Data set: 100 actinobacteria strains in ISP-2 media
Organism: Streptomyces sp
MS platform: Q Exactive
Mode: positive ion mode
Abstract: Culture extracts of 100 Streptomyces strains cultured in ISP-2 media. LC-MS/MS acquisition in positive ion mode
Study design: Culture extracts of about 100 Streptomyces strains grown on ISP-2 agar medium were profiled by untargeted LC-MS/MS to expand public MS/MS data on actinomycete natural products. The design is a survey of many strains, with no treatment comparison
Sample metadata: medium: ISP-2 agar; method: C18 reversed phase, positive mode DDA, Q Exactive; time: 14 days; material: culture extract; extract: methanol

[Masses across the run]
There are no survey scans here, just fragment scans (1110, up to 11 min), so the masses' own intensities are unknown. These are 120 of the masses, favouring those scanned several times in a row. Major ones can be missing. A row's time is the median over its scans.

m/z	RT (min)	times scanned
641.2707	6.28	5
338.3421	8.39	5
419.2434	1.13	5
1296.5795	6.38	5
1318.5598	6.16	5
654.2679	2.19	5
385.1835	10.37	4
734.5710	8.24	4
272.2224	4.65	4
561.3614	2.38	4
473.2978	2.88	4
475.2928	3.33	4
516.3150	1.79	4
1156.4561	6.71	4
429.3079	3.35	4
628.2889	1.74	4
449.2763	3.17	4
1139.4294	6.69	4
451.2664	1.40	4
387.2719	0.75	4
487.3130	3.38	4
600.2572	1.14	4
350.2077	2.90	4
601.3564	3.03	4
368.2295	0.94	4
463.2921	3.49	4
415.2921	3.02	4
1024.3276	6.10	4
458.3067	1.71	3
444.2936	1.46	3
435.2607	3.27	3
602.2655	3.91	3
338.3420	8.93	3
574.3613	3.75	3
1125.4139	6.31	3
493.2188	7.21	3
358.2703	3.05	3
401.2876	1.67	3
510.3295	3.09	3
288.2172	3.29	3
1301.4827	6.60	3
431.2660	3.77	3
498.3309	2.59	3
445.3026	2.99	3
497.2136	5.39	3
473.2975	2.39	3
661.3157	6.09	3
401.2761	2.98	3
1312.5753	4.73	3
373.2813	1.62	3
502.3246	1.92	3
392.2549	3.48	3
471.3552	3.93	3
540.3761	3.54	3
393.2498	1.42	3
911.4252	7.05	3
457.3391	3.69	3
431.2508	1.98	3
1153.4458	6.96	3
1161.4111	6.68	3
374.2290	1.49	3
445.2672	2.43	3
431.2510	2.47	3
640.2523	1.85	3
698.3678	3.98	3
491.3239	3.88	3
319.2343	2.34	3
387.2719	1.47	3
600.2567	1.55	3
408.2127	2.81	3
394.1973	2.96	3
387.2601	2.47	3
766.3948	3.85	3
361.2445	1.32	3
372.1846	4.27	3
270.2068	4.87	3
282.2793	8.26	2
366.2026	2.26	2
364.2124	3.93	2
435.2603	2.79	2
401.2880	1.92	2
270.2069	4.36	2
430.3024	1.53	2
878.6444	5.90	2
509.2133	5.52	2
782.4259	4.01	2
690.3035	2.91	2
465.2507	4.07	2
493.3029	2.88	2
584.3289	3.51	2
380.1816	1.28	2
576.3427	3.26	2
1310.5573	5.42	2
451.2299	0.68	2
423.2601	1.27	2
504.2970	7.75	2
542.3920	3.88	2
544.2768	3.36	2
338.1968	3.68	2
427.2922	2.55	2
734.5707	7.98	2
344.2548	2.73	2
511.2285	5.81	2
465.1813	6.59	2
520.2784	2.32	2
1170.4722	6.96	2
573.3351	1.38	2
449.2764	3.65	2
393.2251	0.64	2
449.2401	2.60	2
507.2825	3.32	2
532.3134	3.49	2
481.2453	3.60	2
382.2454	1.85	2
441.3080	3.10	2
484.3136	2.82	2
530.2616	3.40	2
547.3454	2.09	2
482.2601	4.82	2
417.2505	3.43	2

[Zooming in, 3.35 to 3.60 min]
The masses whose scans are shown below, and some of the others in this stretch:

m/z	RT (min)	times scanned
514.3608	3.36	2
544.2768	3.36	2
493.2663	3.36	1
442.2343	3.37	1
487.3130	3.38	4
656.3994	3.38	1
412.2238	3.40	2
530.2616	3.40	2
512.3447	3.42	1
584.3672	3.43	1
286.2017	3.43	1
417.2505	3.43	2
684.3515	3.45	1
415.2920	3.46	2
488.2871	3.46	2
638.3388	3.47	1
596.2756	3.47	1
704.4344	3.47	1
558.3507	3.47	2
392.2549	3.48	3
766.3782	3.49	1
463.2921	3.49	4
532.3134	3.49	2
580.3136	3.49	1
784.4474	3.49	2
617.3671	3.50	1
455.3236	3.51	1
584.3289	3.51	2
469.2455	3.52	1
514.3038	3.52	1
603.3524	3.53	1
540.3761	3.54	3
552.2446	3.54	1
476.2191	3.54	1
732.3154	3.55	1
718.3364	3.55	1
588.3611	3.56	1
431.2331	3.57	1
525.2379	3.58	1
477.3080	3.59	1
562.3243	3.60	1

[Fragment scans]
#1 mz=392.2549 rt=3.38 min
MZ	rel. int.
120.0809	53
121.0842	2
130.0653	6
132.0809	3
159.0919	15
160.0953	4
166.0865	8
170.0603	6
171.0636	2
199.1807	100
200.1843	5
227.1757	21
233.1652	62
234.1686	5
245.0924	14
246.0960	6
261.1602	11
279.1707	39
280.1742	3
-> [M+H]+ of C21H33N3O4; a weak lead is Leu-Ile-Phe, CCC(C)C(NC(=O)C(N)CC(C)C)C(=O)NC(Cc1ccccc1)C(=O)O or something close to it. Class: Polypeptides.
Peak formulas, by exact mass: m/z 120.0809 C8H10N+ | m/z 130.0653 C9H8N+ | m/z 159.0919 C10H11N2+ | m/z 166.0865 C9H12NO2+ | m/z 170.0603 C11H8NO+ | m/z 199.1807 C11H23N2O+ (loss of C10H11NO3) | m/z 227.1757 C12H23N2O2+ (loss of C9H11NO2) | m/z 233.1652 C14H21N2O+ (loss of C7H13NO3) | m/z 261.1602 C15H21N2O2+ (loss of C6H13NO2) | m/z 279.1707 C15H23N2O3+ (loss of C6H11NO)

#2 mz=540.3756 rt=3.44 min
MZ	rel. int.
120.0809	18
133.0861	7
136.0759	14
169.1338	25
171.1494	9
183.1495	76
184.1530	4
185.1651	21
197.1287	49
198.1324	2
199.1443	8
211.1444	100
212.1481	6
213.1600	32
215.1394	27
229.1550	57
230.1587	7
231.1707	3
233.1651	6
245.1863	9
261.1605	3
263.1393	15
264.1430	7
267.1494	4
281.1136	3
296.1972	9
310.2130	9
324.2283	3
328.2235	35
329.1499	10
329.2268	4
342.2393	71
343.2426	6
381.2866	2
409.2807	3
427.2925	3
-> Ion C27H50N5O6+, likely [M+H]+ of C27H49N5O6; structure open.
Peak formulas, by exact mass: m/z 120.0809 C8H10N+ | m/z 136.0759 C8H10NO+ | m/z 169.1338 C9H17N2O+ | m/z 171.1494 C9H19N2O+ | m/z 183.1495 C10H19N2O+ | m/z 185.1651 C10H21N2O+ | m/z 197.1287 C10H17N2O2+ | m/z 199.1443 C10H19N2O2+ | m/z 211.1444 C11H19N2O2+ | m/z 213.1600 C11H21N2O2+ | m/z 215.1394 C10H19N2O3+ | m/z 229.1550 C11H21N2O3+ | m/z 233.1651 C14H21N2O+ | m/z 245.1863 C12H25N2O3+ | m/z 263.1393 C14H19N2O3+ | m/z 296.1972 C15H26N3O3+ | m/z 310.2130 C16H28N3O3+ | m/z 328.2235 C16H30N3O4+ | m/z 342.2393 C17H32N3O4+ (loss of C10H18N2O2)

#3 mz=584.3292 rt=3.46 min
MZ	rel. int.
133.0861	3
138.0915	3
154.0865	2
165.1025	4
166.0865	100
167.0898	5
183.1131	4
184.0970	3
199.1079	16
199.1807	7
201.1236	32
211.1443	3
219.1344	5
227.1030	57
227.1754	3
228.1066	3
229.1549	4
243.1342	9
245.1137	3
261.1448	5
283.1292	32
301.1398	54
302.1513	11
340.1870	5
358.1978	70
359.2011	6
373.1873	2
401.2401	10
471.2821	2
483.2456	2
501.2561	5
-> Ion C27H46N5O9+, likely [M+H]+ of C27H45N5O9; structure open. A better scan would help confirm this.
Peak formulas, by exact mass: m/z 166.0865 C9H12NO2+ | m/z 199.1079 C9H15N2O3+ | m/z 199.1807 C11H23N2O+ | m/z 201.1236 C9H17N2O3+ | m/z 219.1344 C9H19N2O4+ | m/z 227.1030 C10H15N2O4+ | m/z 243.1342 C11H19N2O4+ | m/z 261.1448 C11H21N2O5+ | m/z 283.1292 C13H19N2O5+ | m/z 301.1398 C13H21N2O6+ | m/z 340.1870 C16H26N3O5+ | m/z 358.1978 C16H28N3O6+ | m/z 401.2401 C18H33N4O6+ (loss of C9H13NO3) | m/z 501.2561 C22H37N4O9+ (loss of C5H9N)

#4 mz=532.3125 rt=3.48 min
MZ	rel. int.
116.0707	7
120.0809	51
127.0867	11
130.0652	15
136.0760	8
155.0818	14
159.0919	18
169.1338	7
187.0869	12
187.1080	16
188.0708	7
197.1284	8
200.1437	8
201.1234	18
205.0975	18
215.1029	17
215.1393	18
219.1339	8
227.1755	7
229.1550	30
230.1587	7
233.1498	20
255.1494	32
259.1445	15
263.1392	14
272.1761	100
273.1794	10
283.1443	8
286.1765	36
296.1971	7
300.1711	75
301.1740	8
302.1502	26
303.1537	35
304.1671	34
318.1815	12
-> [M+H]+ of C27H41N5O6; a weak lead is CC(C)CC(N)C(=O)NC(Cc1c[nH]c2ccccc12)C(=O)NC(C(=O)NC(CC(C)C)C(=O)O)C(C)O or something close to it. Class: Polypeptides.
Peak formulas, by exact mass: m/z 116.0707 C5H10NO2+ | m/z 120.0809 C8H10N+ | m/z 127.0867 C6H11N2O+ | m/z 130.0652 C9H8N+ | m/z 136.0760 C8H10NO+ | m/z 155.0818 C7H11N2O2+ | m/z 159.0919 C10H11N2+ | m/z 169.1338 C9H17N2O+ | m/z 187.0869 C11H11N2O+ | m/z 187.1080 C8H15N2O3+ | m/z 188.0708 C11H10NO2+ | m/z 197.1284 C10H17N2O2+ | m/z 200.1437 C14H18N+ | m/z 201.1234 C9H17N2O3+ | m/z 205.0975 C11H13N2O2+ | m/z 215.1029 C9H15N2O4+ | m/z 215.1393 C10H19N2O3+ | m/z 219.1339 C9H19N2O4+ | m/z 227.1755 C12H23N2O2+ | m/z 229.1550 C11H21N2O3+ | m/z 233.1498 C10H21N2O4+ | m/z 255.1494 C16H19N2O+ | m/z 259.1445 C15H19N2O2+ | m/z 263.1392 C14H19N2O3+ | m/z 272.1761 C16H22N3O+ | m/z 283.1443 C17H19N2O2+ | m/z 286.1765 C13H24N3O4+ | m/z 296.1971 C15H26N3O3+ | m/z 300.1711 C17H22N3O2+ | m/z 302.1502 C16H20N3O3+ | m/z 303.1537 C11H21N5O5+• | m/z 304.1671 C18H24O4+• | m/z 318.1815 C17H24N3O3+

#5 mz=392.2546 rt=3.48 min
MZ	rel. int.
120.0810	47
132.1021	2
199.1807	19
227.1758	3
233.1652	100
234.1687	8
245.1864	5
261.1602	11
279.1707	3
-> [M+H]+ of C21H33N3O4; a weak lead is Phe-Leu-Leu, CC(C)CC(NC(=O)C(CC(C)C)NC(=O)C(N)Cc1ccccc1)C(=O)O or something close to it. Class: Polypeptides.
Peak formulas, by exact mass: m/z 120.0810 C8H10N+ | m/z 199.1807 C11H23N2O+ (loss of C10H11NO3) | m/z 233.1652 C14H21N2O+ (loss of C7H13NO3) | m/z 245.1864 C12H25N2O3+ (loss of C9H9NO) | m/z 261.1602 C15H21N2O2+ (loss of C6H13NO2)
Candidates for C21H33N3O4 [M+H]+, with the chance of each: Phe-Leu-Leu, CC(C)CC(NC(=O)C(CC(C)C)NC(=O)C(N)Cc1ccccc1)C(=O)O (34%) | Phe-Leu-Ile, CCC(C)C(NC(=O)C(CC(C)C)NC(=O)C(N)Cc1ccccc1)C(=O)O (14%) | Phe-Ile-Leu, CCC(C)C(NC(=O)C(N)Cc1ccccc1)C(=O)NC(CC(C)C)C(=O)O (8%) | Phe-Ile-Ile, CCC(C)C(NC(=O)C(NC(=O)C(N)Cc1ccccc1)C(C)CC)C(=O)O (5%) | something else (39%)

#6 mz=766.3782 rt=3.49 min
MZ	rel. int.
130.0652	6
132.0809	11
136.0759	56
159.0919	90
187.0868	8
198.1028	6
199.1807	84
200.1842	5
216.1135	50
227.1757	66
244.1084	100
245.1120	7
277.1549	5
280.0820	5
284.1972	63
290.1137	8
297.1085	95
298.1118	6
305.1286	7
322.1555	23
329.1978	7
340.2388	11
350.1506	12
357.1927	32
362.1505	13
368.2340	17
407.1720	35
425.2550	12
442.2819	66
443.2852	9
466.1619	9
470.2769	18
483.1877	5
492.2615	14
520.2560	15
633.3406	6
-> Ion C38H52N7O10+, likely [M+H]+ of C38H51N7O10; structure open. Class: Polypeptides.
Peak formulas, by exact mass: m/z 130.0652 C9H8N+ | m/z 132.0809 C9H10N+ | m/z 136.0759 C8H10NO+ | m/z 159.0919 C10H11N2+ | m/z 187.0868 C11H11N2O+ | m/z 198.1028 C12H12N3+ | m/z 199.1807 C11H23N2O+ | m/z 216.1135 C12H14N3O+ | m/z 227.1757 C12H23N2O2+ | m/z 244.1084 C13H14N3O2+ | m/z 277.1549 C15H21N2O3+ | m/z 280.0820 C13H14NO6+ | m/z 284.1972 C14H26N3O3+ | m/z 290.1137 C14H16N3O4+ | m/z 297.1085 C13H17N2O6+ | m/z 305.1286 C19H17N2O2+ | m/z 322.1555 C19H20N3O2+ | m/z 329.1978 C18H25N4O2+ | m/z 340.2388 C21H30N3O+ | m/z 350.1506 C20H20N3O3+ | m/z 357.1927 C19H25N4O3+ | m/z 362.1505 C21H20N3O3+ | m/z 368.2340 C22H30N3O2+ | m/z 407.1720 C22H23N4O4+ | m/z 466.1619 C24H24N3O7+ | m/z 483.1877 C24H27N4O7+ | m/z 492.2615 C27H34N5O4+

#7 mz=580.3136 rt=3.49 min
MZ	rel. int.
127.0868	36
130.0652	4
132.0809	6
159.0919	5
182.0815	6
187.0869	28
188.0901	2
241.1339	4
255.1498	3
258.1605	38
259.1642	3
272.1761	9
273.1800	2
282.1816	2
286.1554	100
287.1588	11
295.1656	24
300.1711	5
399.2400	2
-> The ion is C31H42N5O6+. Class: Polypeptides.
Peak formulas, by exact mass: m/z 127.0868 C6H11N2O+ | m/z 132.0809 C9H10N+ | m/z 159.0919 C10H11N2+ | m/z 182.0815 C9H12NO3+ | m/z 187.0869 C11H11N2O+ | m/z 258.1605 C15H20N3O+ | m/z 272.1761 C16H22N3O+ | m/z 286.1554 C16H20N3O2+ | m/z 295.1656 C15H23N2O4+ | m/z 300.1711 C17H22N3O2+

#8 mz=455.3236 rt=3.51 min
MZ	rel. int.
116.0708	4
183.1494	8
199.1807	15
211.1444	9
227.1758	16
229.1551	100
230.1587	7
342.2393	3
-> Level 3: related to the [M+H]+ ion of diprotin A, CCC(C)C(N)C(=O)N1CCCC1C(=O)NC(C(=O)O)C(C)CC, with +C6H11NO (+113.0841 Da). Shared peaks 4, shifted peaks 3. So [M+H]+ of C23H42N4O5. The formula is firmer than the structure.
Peak formulas, by exact mass: m/z 116.0708 C5H10NO2+ | m/z 183.1494 C10H19N2O+ | m/z 199.1807 C11H23N2O+ | m/z 211.1444 C11H19N2O2+ | m/z 229.1551 C11H21N2O3+ | m/z 342.2393 C17H32N3O4+ (loss of C6H11NO)

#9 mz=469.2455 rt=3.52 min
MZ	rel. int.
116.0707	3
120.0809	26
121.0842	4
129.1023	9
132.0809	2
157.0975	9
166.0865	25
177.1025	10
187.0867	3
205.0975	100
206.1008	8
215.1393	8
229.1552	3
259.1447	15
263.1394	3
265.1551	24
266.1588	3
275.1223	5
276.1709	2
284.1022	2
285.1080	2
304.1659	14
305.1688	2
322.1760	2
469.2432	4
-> Ion C25H33N4O5+, likely [M+H]+ of C25H32N4O5; structure open. Class: Polypeptides.
Peak formulas, by exact mass: m/z 120.0809 C8H10N+ | m/z 129.1023 C6H13N2O+ | m/z 157.0975 C7H13N2O2+ | m/z 166.0865 C9H12NO2+ | m/z 177.1025 C10H13N2O+ | m/z 205.0975 C11H13N2O2+ | m/z 215.1393 C10H19N2O3+ | m/z 259.1447 C15H19N2O2+ | m/z 265.1551 C14H21N2O3+ | m/z 304.1659 C16H22N3O3+ (loss of C9H11NO2) | m/z 469.2432 C25H33N4O5+ precursor
Candidates for C25H32N4O5 [M+H]+, with the chance of each: CC(C)C(NC(=O)CNC(=O)C(N)Cc1ccccc1)C(=O)NC(Cc1ccccc1)C(=O)O (in silico) (19%) | something else (81%)

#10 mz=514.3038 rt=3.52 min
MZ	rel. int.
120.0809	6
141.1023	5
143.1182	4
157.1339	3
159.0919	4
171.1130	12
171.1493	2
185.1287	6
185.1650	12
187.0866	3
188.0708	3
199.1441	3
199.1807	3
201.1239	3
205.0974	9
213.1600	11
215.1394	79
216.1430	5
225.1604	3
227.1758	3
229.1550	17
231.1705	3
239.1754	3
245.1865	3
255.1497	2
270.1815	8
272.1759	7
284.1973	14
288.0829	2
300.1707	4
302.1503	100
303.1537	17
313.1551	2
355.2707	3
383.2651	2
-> Comes out with scan 4, and together they fit one molecule, C27H41N5O6, as [M+H]+ there and [M+H-H2O]+ here. The ion is then C27H40N5O5+.
Peak formulas, by exact mass: m/z 120.0809 C8H10N+ | m/z 141.1023 C7H13N2O+ | m/z 143.1182 C7H15N2O+ | m/z 171.1130 C8H15N2O2+ | m/z 185.1287 C9H17N2O2+ | m/z 185.1650 C10H21N2O+ | m/z 205.0974 C11H13N2O2+ | m/z 213.1600 C11H21N2O2+ | m/z 215.1394 C10H19N2O3+ | m/z 229.1550 C11H21N2O3+ | m/z 270.1815 C13H24N3O3+ | m/z 272.1759 C16H22N3O+ | m/z 284.1973 C14H26N3O3+ | m/z 302.1503 C16H20N3O3+

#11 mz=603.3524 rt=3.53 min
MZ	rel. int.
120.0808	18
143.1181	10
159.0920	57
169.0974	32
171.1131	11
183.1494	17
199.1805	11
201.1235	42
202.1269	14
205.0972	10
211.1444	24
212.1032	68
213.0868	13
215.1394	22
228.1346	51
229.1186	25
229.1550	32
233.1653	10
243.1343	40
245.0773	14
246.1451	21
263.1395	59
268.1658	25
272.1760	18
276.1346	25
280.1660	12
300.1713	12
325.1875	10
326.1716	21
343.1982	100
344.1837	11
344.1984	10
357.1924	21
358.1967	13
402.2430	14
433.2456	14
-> Ion formula probably C30H47N6O7+. This ion alone may not settle the call.
Peak formulas, by exact mass: m/z 120.0808 C8H10N+ | m/z 143.1181 C7H15N2O+ | m/z 159.0920 C10H11N2+ | m/z 169.0974 C8H13N2O2+ | m/z 171.1131 C8H15N2O2+ | m/z 183.1494 C10H19N2O+ | m/z 199.1805 C11H23N2O+ | m/z 201.1235 C9H17N2O3+ | m/z 205.0972 C11H13N2O2+ | m/z 211.1444 C11H19N2O2+ | m/z 212.1032 C9H14N3O3+ | m/z 213.0868 C9H13N2O4+ | m/z 215.1394 C10H19N2O3+ | m/z 228.1346 C10H18N3O3+ | m/z 229.1186 C10H17N2O4+ | m/z 229.1550 C11H21N2O3+ | m/z 233.1653 C14H21N2O+ | m/z 243.1343 C11H19N2O4+ | m/z 245.0773 C9H13N2O6+ | m/z 246.1451 C10H20N3O4+ | m/z 263.1395 C14H19N2O3+ | m/z 268.1658 C13H22N3O3+ | m/z 272.1760 C16H22N3O+ | m/z 276.1346 C14H18N3O3+ | m/z 280.1660 C14H22N3O3+ | m/z 300.1713 C17H22N3O2+ | m/z 325.1875 C15H25N4O4+ | m/z 326.1716 C15H24N3O5+ | m/z 343.1982 C15H27N4O5+ | m/z 402.2430 C27H32NO2+ | m/z 433.2456 C22H33N4O5+ (loss of C8H14N2O2)

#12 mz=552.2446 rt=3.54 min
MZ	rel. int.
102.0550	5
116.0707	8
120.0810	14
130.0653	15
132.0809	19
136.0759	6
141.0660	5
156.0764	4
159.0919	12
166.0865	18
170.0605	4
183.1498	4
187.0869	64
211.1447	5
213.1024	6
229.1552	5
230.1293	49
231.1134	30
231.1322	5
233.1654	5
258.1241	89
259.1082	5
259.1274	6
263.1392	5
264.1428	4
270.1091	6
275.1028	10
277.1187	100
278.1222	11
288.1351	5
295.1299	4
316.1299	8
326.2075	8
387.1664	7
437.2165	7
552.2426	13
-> Low-mass fragments fit 166.0865 C9H12NO2+, 159.0919 C10H11N2+, 141.0660 C6H9N2O2+, 136.0759 C8H10NO+, 132.0809 C9H10N+, 130.0653 C9H8N+, 120.0810 C8H10N+, 116.0707 C5H10NO2+. No confident formula. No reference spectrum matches.

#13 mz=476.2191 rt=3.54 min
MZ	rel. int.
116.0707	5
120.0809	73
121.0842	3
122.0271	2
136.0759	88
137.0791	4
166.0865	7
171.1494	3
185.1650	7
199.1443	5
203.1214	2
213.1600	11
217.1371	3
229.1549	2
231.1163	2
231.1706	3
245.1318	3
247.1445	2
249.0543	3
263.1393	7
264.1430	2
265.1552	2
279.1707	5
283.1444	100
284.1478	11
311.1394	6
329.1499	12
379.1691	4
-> Ion C27H30N3O5+, likely [M+H]+ of C27H29N3O5; structure open.
Peak formulas, by exact mass: m/z 116.0707 C5H10NO2+ | m/z 120.0809 C8H10N+ | m/z 136.0759 C8H10NO+ | m/z 166.0865 C9H12NO2+ | m/z 185.1650 C10H21N2O+ | m/z 199.1443 C10H19N2O2+ | m/z 213.1600 C11H21N2O2+ | m/z 263.1393 C14H19N2O3+ | m/z 279.1707 C15H23N2O3+ (loss of C12H7NO2) | m/z 283.1444 C17H19N2O2+ (loss of C10H11NO3) | m/z 311.1394 C18H19N2O3+ (loss of C9H11NO2) | m/z 329.1499 C18H21N2O4+ (loss of C9H9NO)
Candidates for C27H29N3O5 [M+H]+, with the chance of each: Phe-Tyr-Phe, NC(Cc1ccccc1)C(=O)NC(Cc1ccc(O)cc1)C(=O)NC(Cc1ccccc1)C(=O)O (49%) | Tyr-Phe-Phe, NC(Cc1ccc(O)cc1)C(=O)NC(Cc1ccccc1)C(=O)NC(Cc1ccccc1)C(=O)O (13%) | Phe-Phe-Tyr, NC(Cc1ccccc1)C(=O)NC(Cc1ccccc1)C(=O)NC(Cc1ccc(O)cc1)C(=O)O (11%) | something else (27%)

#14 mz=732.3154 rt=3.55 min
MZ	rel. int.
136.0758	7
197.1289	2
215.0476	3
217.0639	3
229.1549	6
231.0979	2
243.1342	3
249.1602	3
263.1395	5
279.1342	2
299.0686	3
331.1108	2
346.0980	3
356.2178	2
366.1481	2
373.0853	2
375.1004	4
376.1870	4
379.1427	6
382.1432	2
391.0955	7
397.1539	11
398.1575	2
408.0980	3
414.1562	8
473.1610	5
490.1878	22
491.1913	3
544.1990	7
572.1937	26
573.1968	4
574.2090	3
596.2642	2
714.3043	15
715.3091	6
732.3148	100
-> Losses from the precursor: H2O to 714.3043. Low-mass fragments fit 136.0758 C8H10NO+. Commonly read as 136.0758 (tyrosine immonium), though other structures fit. No confident formula. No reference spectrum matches.

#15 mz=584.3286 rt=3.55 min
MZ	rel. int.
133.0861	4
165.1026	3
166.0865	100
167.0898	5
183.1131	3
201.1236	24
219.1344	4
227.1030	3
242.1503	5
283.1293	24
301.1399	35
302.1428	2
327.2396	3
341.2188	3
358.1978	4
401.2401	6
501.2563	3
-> The ion is C27H46N5O9+.
Peak formulas, by exact mass: m/z 133.0861 C6H13O3+ | m/z 166.0865 C9H12NO2+ | m/z 201.1236 C9H17N2O3+ | m/z 242.1503 C11H20N3O3+ | m/z 283.1293 C13H19N2O5+ | m/z 301.1399 C13H21N2O6+ | m/z 401.2401 C18H33N4O6+ (loss of C9H13NO3)

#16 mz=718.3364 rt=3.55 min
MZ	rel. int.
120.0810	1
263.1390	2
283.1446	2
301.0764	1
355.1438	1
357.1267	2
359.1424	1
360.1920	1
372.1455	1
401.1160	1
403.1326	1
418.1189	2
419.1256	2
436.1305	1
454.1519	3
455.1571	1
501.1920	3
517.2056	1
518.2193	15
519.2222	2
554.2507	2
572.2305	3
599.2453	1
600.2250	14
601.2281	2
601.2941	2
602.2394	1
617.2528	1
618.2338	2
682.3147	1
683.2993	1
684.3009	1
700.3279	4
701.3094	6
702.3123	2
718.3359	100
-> Formula C37H44FN7O7 ([M+H]+), rings plus double bonds: 19. No structure assigned.
Peak formulas, by exact mass: m/z 120.0810 C8H10N+ | m/z 263.1390 C14H19N2O3+ | m/z 283.1446 C17H19N2O2+ | m/z 355.1438 C23H19N2O2+ | m/z 360.1920 C19H26N3O4+ | m/z 501.1920 C30H29O7+ | m/z 554.2507 C30H32N7O4+ (loss of C7H13FO3) | m/z 600.2250 C32H31FN5O6+ (loss of C5H14N2O) | m/z 617.2528 C32H34FN6O6+ (loss of C5H11NO) | m/z 682.3147 C37H41FN7O5+ (loss of 2 H2O) | m/z 683.2993 C37H40FN6O6+ (loss of H2O + NH3) | m/z 700.3279 C37H43FN7O6+ (loss of H2O) | m/z 701.3094 C37H42FN6O7+ (loss of NH3) | m/z 718.3359 C37H45FN7O7+ precursor

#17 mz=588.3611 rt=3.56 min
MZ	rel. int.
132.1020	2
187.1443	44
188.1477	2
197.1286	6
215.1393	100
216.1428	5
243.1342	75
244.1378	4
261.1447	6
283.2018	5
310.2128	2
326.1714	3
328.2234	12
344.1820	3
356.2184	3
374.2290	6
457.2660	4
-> Ion C27H50N5O9+, likely [M+H]+ of C27H49N5O9; structure open.
Peak formulas, by exact mass: m/z 187.1443 C9H19N2O2+ | m/z 197.1286 C10H17N2O2+ | m/z 215.1393 C10H19N2O3+ | m/z 243.1342 C11H19N2O4+ | m/z 261.1447 C11H21N2O5+ | m/z 283.2018 C15H27N2O3+ | m/z 328.2234 C16H30N3O4+ | m/z 374.2290 C17H32N3O6+

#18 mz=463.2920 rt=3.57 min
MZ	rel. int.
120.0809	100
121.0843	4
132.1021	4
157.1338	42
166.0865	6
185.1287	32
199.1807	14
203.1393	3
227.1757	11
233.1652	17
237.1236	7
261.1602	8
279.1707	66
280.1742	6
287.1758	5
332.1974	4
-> Ion C24H39N4O5+, likely [M+H]+ of C24H38N4O5; structure open. Class: Polypeptides.
Peak formulas, by exact mass: m/z 120.0809 C8H10N+ | m/z 132.1021 C6H14NO2+ | m/z 157.1338 C8H17N2O+ | m/z 166.0865 C9H12NO2+ | m/z 185.1287 C9H17N2O2+ | m/z 199.1807 C11H23N2O+ | m/z 227.1757 C12H23N2O2+ | m/z 233.1652 C14H21N2O+ | m/z 237.1236 C12H17N2O3+ | m/z 261.1602 C15H21N2O2+ | m/z 279.1707 C15H23N2O3+ (loss of C9H16N2O2) | m/z 287.1758 C17H23N2O2+ (loss of C7H16N2O3) | m/z 332.1974 C18H26N3O3+ (loss of C6H13NO2)

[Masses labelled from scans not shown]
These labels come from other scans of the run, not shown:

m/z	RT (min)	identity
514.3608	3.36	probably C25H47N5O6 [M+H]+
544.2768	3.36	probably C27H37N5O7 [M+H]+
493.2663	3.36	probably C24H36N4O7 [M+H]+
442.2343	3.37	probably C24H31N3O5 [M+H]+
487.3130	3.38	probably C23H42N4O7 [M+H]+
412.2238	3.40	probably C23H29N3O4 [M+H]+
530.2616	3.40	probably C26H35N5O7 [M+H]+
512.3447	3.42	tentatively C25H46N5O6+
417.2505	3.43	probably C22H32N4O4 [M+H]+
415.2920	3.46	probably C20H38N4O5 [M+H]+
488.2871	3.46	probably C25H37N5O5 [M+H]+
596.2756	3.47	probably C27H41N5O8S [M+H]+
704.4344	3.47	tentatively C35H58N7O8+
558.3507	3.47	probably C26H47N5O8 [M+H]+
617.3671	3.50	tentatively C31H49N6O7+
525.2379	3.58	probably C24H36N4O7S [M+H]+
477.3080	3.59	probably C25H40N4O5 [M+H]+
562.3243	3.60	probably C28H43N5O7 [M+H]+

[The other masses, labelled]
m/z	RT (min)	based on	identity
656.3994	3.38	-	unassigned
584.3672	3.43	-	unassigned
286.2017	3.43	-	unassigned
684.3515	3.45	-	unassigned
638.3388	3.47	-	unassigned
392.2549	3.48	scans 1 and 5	tentatively Leu-Ile-Phe or an isomer, C21H33N3O4 [M+H]+
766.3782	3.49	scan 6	probably C38H51N7O10 [M+H]+
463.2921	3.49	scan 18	probably C24H38N4O5 [M+H]+
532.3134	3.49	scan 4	tentatively CC(C)CC(N)C(=O)NC(Cc1c[nH]c2ccccc12)C(=O)NC(C(=O)NC(CC(C)C)C(=O)O)C(C)O or an isomer, C27H41N5O6 [M+H]+
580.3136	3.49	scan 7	C31H42N5O6+
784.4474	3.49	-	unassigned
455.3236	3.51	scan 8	probably C23H42N4O5 [M+H]+
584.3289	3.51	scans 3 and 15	probably C27H45N5O9 [M+H]+
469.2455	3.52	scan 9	probably C25H32N4O5 [M+H]+
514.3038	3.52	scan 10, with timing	probably [M+H-H2O]+ of the molecule that gives 532.3134 (C27H41N5O6)
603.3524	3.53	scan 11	tentatively C30H47N6O7+
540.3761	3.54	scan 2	probably C27H49N5O6 [M+H]+
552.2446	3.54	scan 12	unassigned
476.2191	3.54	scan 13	probably C27H29N3O5 [M+H]+
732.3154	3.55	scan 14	unassigned
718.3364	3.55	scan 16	probably C37H44FN7O7 [M+H]+
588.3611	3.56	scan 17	probably C27H49N5O9 [M+H]+
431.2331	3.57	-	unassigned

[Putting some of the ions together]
- At 3.49 min, 2 masses probably come from one molecule, tentatively CC(C)CC(N)C(=O)NC(Cc1c[nH]c2ccccc12)C(=O)NC(C(=O)NC(CC(C)C)C(=O)O)C(C)O or an isomer (C27H41N5O6): 532.3134 [M+H]+ and 514.3038 [M+H-H2O]+.